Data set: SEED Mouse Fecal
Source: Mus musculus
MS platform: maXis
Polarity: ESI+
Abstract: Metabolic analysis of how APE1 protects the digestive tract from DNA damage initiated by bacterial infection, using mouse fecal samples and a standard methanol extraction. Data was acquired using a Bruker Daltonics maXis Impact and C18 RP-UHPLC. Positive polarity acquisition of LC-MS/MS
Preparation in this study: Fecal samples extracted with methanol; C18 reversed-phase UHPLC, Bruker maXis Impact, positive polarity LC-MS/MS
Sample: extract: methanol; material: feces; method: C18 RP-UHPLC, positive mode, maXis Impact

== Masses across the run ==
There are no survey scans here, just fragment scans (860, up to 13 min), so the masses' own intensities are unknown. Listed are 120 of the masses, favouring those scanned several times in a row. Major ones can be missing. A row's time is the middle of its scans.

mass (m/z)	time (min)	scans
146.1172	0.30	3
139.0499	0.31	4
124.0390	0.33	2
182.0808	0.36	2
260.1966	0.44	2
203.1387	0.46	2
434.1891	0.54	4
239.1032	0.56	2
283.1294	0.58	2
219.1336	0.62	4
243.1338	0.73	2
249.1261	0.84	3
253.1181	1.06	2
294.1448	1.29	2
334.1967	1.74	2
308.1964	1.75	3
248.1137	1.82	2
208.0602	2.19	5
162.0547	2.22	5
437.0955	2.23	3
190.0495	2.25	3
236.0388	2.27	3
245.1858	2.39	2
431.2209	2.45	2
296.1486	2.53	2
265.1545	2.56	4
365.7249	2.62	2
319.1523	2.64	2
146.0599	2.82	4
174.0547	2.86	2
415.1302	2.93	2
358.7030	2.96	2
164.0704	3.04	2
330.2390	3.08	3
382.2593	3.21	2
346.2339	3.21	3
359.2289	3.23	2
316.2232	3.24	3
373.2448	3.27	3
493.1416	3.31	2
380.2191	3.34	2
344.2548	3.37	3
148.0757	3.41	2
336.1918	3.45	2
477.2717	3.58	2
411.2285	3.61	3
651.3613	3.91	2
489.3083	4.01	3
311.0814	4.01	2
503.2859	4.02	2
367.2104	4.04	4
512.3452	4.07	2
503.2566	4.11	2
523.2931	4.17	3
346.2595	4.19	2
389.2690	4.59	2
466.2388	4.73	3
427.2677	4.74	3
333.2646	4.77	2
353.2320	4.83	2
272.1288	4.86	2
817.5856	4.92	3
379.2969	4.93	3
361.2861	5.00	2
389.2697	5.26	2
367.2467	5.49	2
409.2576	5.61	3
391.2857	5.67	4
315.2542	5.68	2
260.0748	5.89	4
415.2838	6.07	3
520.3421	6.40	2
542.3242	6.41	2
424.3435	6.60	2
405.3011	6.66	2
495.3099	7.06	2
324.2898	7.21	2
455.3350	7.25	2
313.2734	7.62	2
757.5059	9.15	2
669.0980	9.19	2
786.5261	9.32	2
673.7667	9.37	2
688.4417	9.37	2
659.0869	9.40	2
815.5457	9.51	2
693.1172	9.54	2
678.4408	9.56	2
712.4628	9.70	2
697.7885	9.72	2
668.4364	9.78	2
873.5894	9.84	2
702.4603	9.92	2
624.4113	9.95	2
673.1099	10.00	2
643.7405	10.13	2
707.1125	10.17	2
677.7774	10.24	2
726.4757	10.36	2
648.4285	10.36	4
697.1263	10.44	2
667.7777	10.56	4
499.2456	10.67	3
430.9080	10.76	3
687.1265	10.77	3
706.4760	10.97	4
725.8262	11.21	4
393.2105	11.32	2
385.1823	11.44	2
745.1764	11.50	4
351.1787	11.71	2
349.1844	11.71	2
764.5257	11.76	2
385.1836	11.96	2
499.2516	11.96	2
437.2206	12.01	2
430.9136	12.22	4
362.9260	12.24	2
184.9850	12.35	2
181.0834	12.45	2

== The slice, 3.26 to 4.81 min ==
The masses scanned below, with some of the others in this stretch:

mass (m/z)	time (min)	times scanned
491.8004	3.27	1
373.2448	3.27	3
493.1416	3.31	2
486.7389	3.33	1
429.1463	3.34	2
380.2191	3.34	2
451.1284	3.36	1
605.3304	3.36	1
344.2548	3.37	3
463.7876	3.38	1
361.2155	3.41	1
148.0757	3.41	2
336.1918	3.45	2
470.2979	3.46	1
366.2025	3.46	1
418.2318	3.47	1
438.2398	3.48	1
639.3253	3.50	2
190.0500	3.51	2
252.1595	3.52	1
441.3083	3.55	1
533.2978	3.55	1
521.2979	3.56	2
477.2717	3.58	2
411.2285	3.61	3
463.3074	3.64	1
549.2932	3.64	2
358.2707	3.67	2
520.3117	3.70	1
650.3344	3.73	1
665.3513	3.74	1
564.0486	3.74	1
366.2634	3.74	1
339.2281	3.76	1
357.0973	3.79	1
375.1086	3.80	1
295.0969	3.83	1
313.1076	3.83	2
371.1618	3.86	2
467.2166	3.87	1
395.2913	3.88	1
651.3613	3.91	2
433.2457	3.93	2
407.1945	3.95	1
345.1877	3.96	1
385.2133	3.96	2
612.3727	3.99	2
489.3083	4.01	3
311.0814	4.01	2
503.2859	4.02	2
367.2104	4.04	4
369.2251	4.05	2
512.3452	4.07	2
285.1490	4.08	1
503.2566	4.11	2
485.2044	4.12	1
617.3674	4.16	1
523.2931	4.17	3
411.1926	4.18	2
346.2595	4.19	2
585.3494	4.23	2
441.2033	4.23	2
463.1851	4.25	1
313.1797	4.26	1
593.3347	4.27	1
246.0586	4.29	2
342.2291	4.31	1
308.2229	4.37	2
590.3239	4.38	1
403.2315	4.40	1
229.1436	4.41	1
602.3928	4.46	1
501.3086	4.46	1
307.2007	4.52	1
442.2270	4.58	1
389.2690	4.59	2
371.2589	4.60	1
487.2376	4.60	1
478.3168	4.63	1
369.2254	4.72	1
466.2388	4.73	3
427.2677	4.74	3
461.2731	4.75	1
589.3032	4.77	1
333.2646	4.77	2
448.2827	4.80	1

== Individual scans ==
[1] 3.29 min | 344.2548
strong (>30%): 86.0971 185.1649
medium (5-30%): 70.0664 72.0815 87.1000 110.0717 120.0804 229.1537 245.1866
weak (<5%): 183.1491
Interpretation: C17H34N3O4+; most likely C17H33N3O4 as [M+H]+. No structure assigned. Class: Polypeptides.
Structure candidates for C17H33N3O4 [M+H]+, most likely first: Val-Ile-Ile, CCC(C)C(NC(=O)C(NC(=O)C(N)C(C)C)C(C)CC)C(=O)O: 0.06 | Val-Ile-Leu, CCC(C)C(NC(=O)C(N)C(C)C)C(=O)NC(CC(C)C)C(=O)O: 0.04 | Val-Leu-Ile, CCC(C)C(NC(=O)C(CC(C)C)NC(=O)C(N)C(C)C)C(=O)O: 0.03 | something else: 0.87

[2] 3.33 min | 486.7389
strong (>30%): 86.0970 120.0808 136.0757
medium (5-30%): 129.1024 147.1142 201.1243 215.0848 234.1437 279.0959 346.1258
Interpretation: Low-mass fragments fit 120.0808 C8H10N+, 86.0970 C5H12N+. No formula scored well. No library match.

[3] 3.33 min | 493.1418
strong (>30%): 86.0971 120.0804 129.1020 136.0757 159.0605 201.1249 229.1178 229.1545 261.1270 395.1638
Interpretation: Precursor loses H3PO4 to 395.1638. C19H30N2O9PS+; most likely C19H29N2O9PS as [M+H]+. No structure assigned. Class: Carboxylic acids and derivatives. This scan alone may not settle the call.
Structure candidates for C19H29N2O9PS [M+H]+, most likely first: CC(C)(COP(=O)(O)O)C(O)C(=O)NCCC(=O)NCCSC(=O)Cc1ccc(O)cc1 (in silico): 0.15 | something else: 0.85

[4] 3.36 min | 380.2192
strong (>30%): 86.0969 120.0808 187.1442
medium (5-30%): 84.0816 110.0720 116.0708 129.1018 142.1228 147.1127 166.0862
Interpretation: Tentatively Thr-Ile-Phe, CCC(C)C(NC(=O)C(N)C(C)O)C(=O)NC(Cc1ccccc1)C(=O)O or a related isomer (C19H29N3O5, [M+H]+). Class: Polypeptides.
Structure candidates for C19H29N3O5 [M+H]+, most likely first: Thr-Ile-Phe, CCC(C)C(NC(=O)C(N)C(C)O)C(=O)NC(Cc1ccccc1)C(=O)O: 0.07 | Ile-Thr-Phe, CCC(C)C(N)C(=O)NC(C(=O)NC(Cc1ccccc1)C(=O)O)C(C)O: 0.05 | Leu-Thr-Phe, CC(C)CC(N)C(=O)NC(C(=O)NC(Cc1ccccc1)C(=O)O)C(C)O: 0.04 | Thr-Leu-Phe, CC(C)CC(NC(=O)C(N)C(C)O)C(=O)NC(Cc1ccccc1)C(=O)O: 0.04 | something else: 0.80

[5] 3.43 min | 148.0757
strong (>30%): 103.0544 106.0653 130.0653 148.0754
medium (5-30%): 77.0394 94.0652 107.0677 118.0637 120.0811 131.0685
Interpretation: Precursor loses H2O to 130.0653, CO to 120.0811, C2H2O to 106.0653, CH3NO to 103.0544. Likely O=C1CCc2ccccc2N1 (C9H9NO, [M+H]+).
Structure candidates for C9H9NO [M+H]+, most likely first: O=C1CCc2ccccc2N1: 0.82 | something else: 0.18

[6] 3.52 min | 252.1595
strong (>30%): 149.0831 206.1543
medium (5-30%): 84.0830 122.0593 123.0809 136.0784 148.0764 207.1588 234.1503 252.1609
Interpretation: C14H22NO3+; most likely C14H21NO3 as [M+H]+. No structure assigned.

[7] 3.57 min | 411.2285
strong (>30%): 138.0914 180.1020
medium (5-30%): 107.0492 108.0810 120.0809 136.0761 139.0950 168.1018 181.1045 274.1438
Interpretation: C24H31N2O4+; most likely C24H30N2O4 as [M+H]+. No structure assigned.

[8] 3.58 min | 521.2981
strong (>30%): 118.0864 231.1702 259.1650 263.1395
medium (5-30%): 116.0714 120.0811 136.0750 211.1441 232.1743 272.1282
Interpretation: Best ion formula, uncertain: C26H41N4O7+.

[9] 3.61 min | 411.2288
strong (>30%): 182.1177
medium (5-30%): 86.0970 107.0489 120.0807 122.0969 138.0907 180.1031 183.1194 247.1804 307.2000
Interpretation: C24H31N2O4+; most likely C24H30N2O4 as [M+H]+. No structure assigned. This scan alone may not settle the call.

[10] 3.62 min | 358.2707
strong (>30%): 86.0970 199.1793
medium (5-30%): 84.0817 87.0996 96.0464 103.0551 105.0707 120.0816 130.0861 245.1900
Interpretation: C18H36N3O4+; most likely C18H35N3O4 as [M+H]+. No structure assigned.

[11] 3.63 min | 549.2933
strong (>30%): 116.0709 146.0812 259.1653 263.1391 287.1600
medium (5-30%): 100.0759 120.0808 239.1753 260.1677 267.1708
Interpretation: Best ion formula, uncertain: C27H41N4O8+.

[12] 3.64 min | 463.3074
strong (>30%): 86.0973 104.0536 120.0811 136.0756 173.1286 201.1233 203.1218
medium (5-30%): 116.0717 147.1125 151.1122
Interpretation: Low-mass fragments fit 147.1125 C6H15N2O2+, 120.0811 C8H10N+, 116.0717 C5H10NO2+, 86.0973 C5H12N+. No formula scored well. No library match.

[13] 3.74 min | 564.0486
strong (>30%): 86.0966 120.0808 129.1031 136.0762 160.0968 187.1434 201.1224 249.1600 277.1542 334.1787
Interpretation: Low-mass fragments fit 129.1031 C6H13N2O+, 120.0808 C8H10N+, 86.0966 C5H12N+. No formula scored well. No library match.

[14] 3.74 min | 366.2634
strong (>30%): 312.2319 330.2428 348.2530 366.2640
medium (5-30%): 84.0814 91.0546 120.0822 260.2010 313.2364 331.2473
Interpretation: C21H36NO4+; most likely C21H35NO4 as [M+H]+. No structure assigned.
Structure candidates for C21H35NO4 [M+H]+, most likely first: CC(C)CCCC(O)C=CC1CCCC(=O)N1CC=CCCCC(=O)O: 0.06 | O=C(O)CCCC=CCC1C2CCC(O2)C1NCC(O)C1CCCCC1: 0.06 | something else: 0.88

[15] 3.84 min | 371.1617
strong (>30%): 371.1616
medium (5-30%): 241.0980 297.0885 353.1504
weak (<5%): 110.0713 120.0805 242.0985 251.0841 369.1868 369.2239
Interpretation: Precursor loses H2O to 353.1504. Best ion formula, uncertain: C20H23N2O5+.

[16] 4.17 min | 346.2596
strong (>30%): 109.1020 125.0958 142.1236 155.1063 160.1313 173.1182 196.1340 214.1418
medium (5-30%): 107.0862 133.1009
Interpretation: C18H36NO5+; most likely C18H35NO5 as [M+H]+. No structure assigned.

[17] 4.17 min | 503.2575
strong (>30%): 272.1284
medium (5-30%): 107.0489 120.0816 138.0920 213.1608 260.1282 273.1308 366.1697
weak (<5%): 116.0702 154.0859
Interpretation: Low-mass fragments fit 120.0816 C8H10N+. Formula candidates: C27H39N2O5S+ 0.18. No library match.

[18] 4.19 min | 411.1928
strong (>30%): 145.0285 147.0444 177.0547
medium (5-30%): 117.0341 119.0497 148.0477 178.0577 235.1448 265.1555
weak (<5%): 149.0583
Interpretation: Likely COc1cc(C=CC(=O)NCCCCNC(=O)C=Cc2ccc(O)cc2)ccc1O (C23H26N2O5, [M+H]+). Class: Cinnamic acids and derivatives.
Structure candidates for C23H26N2O5 [M+H]+, most likely first: COc1cc(C=CC(=O)NCCCCNC(=O)C=Cc2ccc(O)cc2)ccc1O: 0.72 | Coumaroyl feruloylputrescine, COc1cc(C=CC(=O)N(CCCCN)C(=O)C=Cc2ccc(O)cc2)ccc1O: 0.04 | something else: 0.24

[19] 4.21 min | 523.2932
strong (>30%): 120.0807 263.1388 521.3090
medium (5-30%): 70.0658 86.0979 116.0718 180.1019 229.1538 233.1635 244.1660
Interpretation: C29H39N4O5+; most likely C29H38N4O5 as [M+H]+. No structure assigned. This scan alone may not settle the call.
Structure candidates for C29H38N4O5 [M+H]+, most likely first: CCC(C)C(NC(=O)C(N)Cc1ccccc1)C(=O)N1CCCC1C(=O)NC(Cc1ccccc1)C(=O)O (in silico): 0.09 | CC(C)CC(NC(=O)C(N)Cc1ccccc1)C(=O)N1CCCC1C(=O)NC(Cc1ccccc1)C(=O)O (in silico): 0.08 | something else: 0.83

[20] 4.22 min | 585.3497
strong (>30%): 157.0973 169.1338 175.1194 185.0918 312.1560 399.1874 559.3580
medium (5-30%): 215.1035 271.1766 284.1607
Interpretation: No formula scored well. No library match.

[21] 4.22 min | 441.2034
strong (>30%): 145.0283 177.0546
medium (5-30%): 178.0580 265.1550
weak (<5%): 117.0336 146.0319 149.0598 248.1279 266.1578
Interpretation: Putatively Diferuloyl putrescine (C24H28N2O6, [M+H]+): COc1cc(C=CC(=O)NCCCCNC(=O)C=Cc2ccc(O)c(OC)c2)ccc1O Regioisomers cannot be ruled out by MS2. Class: Phenols.

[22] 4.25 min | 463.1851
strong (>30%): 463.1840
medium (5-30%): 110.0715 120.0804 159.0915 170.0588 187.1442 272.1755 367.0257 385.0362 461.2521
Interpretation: Comes out with scan 21, and the two masses fit one molecule, C24H28N2O6, as [M+H]+ there and [M+Na]+ here. Tentatively Diferuloyl putrescine, COc1cc(C=CC(=O)NCCCCNC(=O)C=Cc2ccc(O)c(OC)c2)ccc1O or a related isomer (C24H28N2O6, [M+Na]+). Another ion of the same compound would help confirm this.

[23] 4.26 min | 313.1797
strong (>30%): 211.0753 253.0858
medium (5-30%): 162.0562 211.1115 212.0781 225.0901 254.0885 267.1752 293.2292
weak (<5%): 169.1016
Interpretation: The ion is C20H25O3+. Much of the strong signal is not assigned to this ion.

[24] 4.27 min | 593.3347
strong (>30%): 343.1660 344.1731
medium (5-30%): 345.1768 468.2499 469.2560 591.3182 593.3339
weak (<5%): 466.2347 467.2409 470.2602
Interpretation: C33H45N4O6+; most likely C33H44N4O6 as [M+H]+. No structure assigned. Class: Tetrapyrroles and derivatives.
Structure candidates for C33H44N4O6 [M+H]+, most likely first: CCC1=C(C)C(=O)NC1CC1=NC(=Cc2[nH]c(CC3NC(=O)C(CC)C3C)c(C)c2CCC(=O)O)C(CCC(=O)O)=C1C (in silico): 0.12 | CCC=C(C)C(Cc1[nH]c(C=C2N=C(CC3NC(=O)C(C)=C3CC)C(C)=C2CCC(=O)O)c(CCC(=O)O)c1C)NC=O: 0.04 | something else: 0.84

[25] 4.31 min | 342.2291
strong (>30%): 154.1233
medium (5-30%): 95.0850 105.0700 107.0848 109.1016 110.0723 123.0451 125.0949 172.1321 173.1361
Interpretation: C18H32NO5+; most likely C18H31NO5 as [M+H]+. No structure assigned. This scan alone may not settle the call.
Structure candidates for C18H31NO5 [M+H]+, most likely first: O=C(O)CCCCCCCC(=O)NCC1(CC(=O)O)CCCCC1 (in silico): 0.10 | something else: 0.90

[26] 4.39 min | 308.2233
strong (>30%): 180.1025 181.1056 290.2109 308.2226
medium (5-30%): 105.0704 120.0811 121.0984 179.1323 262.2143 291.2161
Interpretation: C18H30NO3+; most likely C18H29NO3 as [M+H]+. No structure assigned. This scan alone may not settle the call.

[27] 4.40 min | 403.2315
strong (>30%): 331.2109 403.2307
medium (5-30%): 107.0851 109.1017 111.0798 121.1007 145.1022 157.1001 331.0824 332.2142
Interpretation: C18H36NaO8+; most likely C18H36O8 as [M+Na]+. No structure assigned. This scan alone may not settle the call.
Structure candidates for C18H36O8 [M+Na]+, most likely first: CC(O)COC(C)COC(C)COC(C)COC(C)COCCC(=O)O: 0.23 | CCC(C)COCCOCCOCCOCCOCCOCCC(=O)O: 0.09 | something else: 0.68

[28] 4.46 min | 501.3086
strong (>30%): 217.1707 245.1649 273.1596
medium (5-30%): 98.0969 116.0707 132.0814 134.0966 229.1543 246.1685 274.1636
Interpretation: Low-mass fragments fit 134.0966 C9H12N+, 132.0814 C9H10N+, 116.0707 C5H10NO2+, 98.0969 C6H12N+. No formula scored well. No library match.

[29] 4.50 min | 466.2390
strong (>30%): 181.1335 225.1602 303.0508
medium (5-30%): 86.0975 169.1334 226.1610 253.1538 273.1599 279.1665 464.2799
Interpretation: C23H36N3O5S+; most likely C23H35N3O5S as [M+H]+. No structure assigned. This scan alone may not settle the call.

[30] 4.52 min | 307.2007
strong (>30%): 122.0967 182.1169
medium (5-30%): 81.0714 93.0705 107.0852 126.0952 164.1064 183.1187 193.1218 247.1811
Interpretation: Precursor loses C2H4O2 to 247.1811. Best ion formula, uncertain: C17H27N2O3+.

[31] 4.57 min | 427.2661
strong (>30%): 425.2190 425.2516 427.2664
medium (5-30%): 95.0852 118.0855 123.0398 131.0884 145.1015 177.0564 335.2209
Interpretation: Low-mass fragments fit 145.1015 C11H13+, 118.0855 C5H12NO2+, 95.0852 C7H11+. No formula scored well. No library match.

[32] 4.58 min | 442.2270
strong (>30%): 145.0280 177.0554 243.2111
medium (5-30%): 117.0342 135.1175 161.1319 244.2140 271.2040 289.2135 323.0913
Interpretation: Low-mass fragments fit 135.1175 C10H15+. No formula scored well. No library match.

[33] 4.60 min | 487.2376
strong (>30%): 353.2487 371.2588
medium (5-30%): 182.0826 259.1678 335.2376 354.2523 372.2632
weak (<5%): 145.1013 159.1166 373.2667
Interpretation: Best ion formula, uncertain: C24H39O8S+.

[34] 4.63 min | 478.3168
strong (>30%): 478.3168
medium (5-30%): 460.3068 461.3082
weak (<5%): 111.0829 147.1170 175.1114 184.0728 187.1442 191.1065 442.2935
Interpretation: Precursor loses H2O to 460.3068, 2 H2O to 442.2935. Best ion formula, uncertain: C27H44NO6+.

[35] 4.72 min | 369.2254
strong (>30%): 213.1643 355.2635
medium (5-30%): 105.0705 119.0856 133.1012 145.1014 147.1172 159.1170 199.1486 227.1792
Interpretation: Best ion formula, uncertain: C20H33O6+. Another ion of the same compound would help confirm this.

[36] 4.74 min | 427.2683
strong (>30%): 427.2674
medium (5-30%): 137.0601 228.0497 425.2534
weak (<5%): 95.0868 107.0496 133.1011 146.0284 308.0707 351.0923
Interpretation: Low-mass fragments fit 133.1011 C10H13+, 95.0868 C7H11+. No formula scored well. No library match.

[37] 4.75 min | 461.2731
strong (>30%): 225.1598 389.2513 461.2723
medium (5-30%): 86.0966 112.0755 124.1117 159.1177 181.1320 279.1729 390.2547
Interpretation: Low-mass fragments fit 159.1177 C12H15+, 124.1117 C8H14N+, 86.0966 C5H12N+. No formula scored well. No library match.

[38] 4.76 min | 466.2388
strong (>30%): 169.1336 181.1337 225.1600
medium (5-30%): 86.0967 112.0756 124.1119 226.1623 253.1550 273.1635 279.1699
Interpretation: C23H36N3O5S+; most likely C23H35N3O5S as [M+H]+. No structure assigned.

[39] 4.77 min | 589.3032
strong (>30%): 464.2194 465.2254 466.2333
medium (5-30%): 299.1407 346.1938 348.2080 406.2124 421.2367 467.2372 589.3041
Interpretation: C33H41N4O6+; most likely C33H40N4O6 as [M+H]+. No structure assigned. Class: Tetrapyrroles and derivatives.
Structure candidates for C33H40N4O6 [M+H]+, most likely first: CC=C1C(=CC2=NC(=Cc3[nH]c(CC4NC(=O)C(CC)=C4C)c(C)c3CCC(=O)O)C(CCC(=O)O)=C2C)NC(=O)C1C (in silico): 0.13 | something else: 0.87

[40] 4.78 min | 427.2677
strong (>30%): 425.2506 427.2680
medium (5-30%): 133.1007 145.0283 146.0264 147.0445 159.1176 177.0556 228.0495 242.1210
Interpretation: Low-mass fragments fit 159.1176 C12H15+. No formula scored well. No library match.

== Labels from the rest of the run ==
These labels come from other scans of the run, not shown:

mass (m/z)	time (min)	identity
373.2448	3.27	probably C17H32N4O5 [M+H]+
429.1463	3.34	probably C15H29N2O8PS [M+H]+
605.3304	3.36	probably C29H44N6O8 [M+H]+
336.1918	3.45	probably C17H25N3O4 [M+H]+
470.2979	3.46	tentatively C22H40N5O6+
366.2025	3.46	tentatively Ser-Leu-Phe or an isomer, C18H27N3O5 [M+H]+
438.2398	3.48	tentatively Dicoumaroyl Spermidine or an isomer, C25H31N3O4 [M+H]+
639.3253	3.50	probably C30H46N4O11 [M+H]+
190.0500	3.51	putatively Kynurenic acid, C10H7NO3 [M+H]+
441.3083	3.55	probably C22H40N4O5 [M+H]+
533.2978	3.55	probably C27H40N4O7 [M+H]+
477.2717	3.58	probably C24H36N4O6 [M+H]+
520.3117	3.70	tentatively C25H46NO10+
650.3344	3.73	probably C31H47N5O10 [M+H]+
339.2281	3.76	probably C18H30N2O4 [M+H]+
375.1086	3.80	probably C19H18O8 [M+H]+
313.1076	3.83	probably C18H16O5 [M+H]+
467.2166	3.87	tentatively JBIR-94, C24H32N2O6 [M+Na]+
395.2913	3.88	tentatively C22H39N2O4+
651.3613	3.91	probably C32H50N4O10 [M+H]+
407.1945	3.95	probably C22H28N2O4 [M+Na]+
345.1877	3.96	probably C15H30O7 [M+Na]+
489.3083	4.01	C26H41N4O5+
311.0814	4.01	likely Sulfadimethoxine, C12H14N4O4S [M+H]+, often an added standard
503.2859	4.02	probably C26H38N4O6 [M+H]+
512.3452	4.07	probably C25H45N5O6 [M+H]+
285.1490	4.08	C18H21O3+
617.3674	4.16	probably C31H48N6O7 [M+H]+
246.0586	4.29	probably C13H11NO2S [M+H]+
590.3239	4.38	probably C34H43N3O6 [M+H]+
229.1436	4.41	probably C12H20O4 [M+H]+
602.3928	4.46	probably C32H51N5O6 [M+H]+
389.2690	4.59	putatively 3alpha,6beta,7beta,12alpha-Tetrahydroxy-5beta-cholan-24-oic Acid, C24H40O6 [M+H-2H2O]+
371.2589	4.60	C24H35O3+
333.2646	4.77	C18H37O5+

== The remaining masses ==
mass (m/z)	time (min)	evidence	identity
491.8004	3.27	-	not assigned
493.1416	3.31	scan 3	probably C19H29N2O9PS [M+H]+
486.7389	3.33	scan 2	not assigned
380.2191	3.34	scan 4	tentatively Thr-Ile-Phe or an isomer, C19H29N3O5 [M+H]+
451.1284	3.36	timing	probably [M+Na]+ of the molecule that gives 429.1463 (C15H29N2O8PS)
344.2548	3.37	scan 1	probably C17H33N3O4 [M+H]+
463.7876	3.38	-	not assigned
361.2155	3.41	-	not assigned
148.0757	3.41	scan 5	likely O=C1CCc2ccccc2N1, C9H9NO [M+H]+
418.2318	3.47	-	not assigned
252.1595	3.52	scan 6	probably C14H21NO3 [M+H]+
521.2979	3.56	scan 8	tentatively C26H41N4O7+
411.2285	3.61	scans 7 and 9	probably C24H30N2O4 [M+H]+
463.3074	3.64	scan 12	not assigned
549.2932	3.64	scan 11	tentatively C27H41N4O8+
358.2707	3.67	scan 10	probably C18H35N3O4 [M+H]+
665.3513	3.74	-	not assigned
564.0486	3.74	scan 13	not assigned
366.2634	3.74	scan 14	probably C21H35NO4 [M+H]+
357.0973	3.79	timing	probably [M+H-H2O]+ of the molecule that gives 375.1086 (C19H18O8)
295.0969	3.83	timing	probably [M+H-H2O]+ of the molecule that gives 313.1076 (C18H16O5)
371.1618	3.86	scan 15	tentatively C20H23N2O5+
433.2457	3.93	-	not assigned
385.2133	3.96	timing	probably [M+H]+ of the molecule that gives 407.1945 (C22H28N2O4)
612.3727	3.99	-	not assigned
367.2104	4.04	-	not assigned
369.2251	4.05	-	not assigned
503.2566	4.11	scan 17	not assigned
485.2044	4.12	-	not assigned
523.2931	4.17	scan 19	probably C29H38N4O5 [M+H]+
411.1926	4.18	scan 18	likely COc1cc(C=CC(=O)NCCCCNC(=O)C=Cc2ccc(O)cc2)ccc1O, C23H26N2O5 [M+H]+
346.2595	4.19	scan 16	probably C18H35NO5 [M+H]+
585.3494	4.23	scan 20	not assigned
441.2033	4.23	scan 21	putatively Diferuloyl putrescine, C24H28N2O6 [M+H]+
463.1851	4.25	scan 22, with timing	probably [M+Na]+ of the molecule that gives 441.2033 (putatively Diferuloyl putrescine)
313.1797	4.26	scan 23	probably C20H25O3+ (the spectrum may be mixed)
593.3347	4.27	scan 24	probably C33H44N4O6 [M+H]+
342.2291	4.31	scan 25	probably C18H31NO5 [M+H]+
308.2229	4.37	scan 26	probably C18H29NO3 [M+H]+
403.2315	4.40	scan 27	probably C18H36O8 [M+Na]+
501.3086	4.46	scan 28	not assigned
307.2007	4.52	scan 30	tentatively C17H27N2O3+
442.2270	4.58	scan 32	not assigned
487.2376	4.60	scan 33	tentatively C24H39O8S+
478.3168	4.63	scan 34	tentatively C27H44NO6+
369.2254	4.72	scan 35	tentatively C20H33O6+
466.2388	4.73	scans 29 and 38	probably C23H35N3O5S [M+H]+
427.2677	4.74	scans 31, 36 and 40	not assigned
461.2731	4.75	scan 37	not assigned
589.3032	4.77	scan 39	probably C33H40N4O6 [M+H]+
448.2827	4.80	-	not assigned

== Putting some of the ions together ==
- At 3.34 min, 2 masses probably come from one molecule, C15H29N2O8PS: 429.1463 [M+H]+ and 451.1284 [M+Na]+.
- At 3.80 min, 2 masses probably come from one molecule, C19H18O8: 375.1086 [M+H]+ and 357.0973 [M+H-H2O]+.
- At 3.83 min, 2 masses probably come from one molecule, C18H16O5: 313.1076 [M+H]+ and 295.0969 [M+H-H2O]+.
- At 3.95 min, 2 masses probably come from one molecule, C22H28N2O4: 407.1945 [M+Na]+ and 385.2133 [M+H]+.
- At 4.23 min, 2 masses probably come from one molecule, putatively Diferuloyl putrescine (C24H28N2O6): 441.2033 [M+H]+ and 463.1851 [M+Na]+.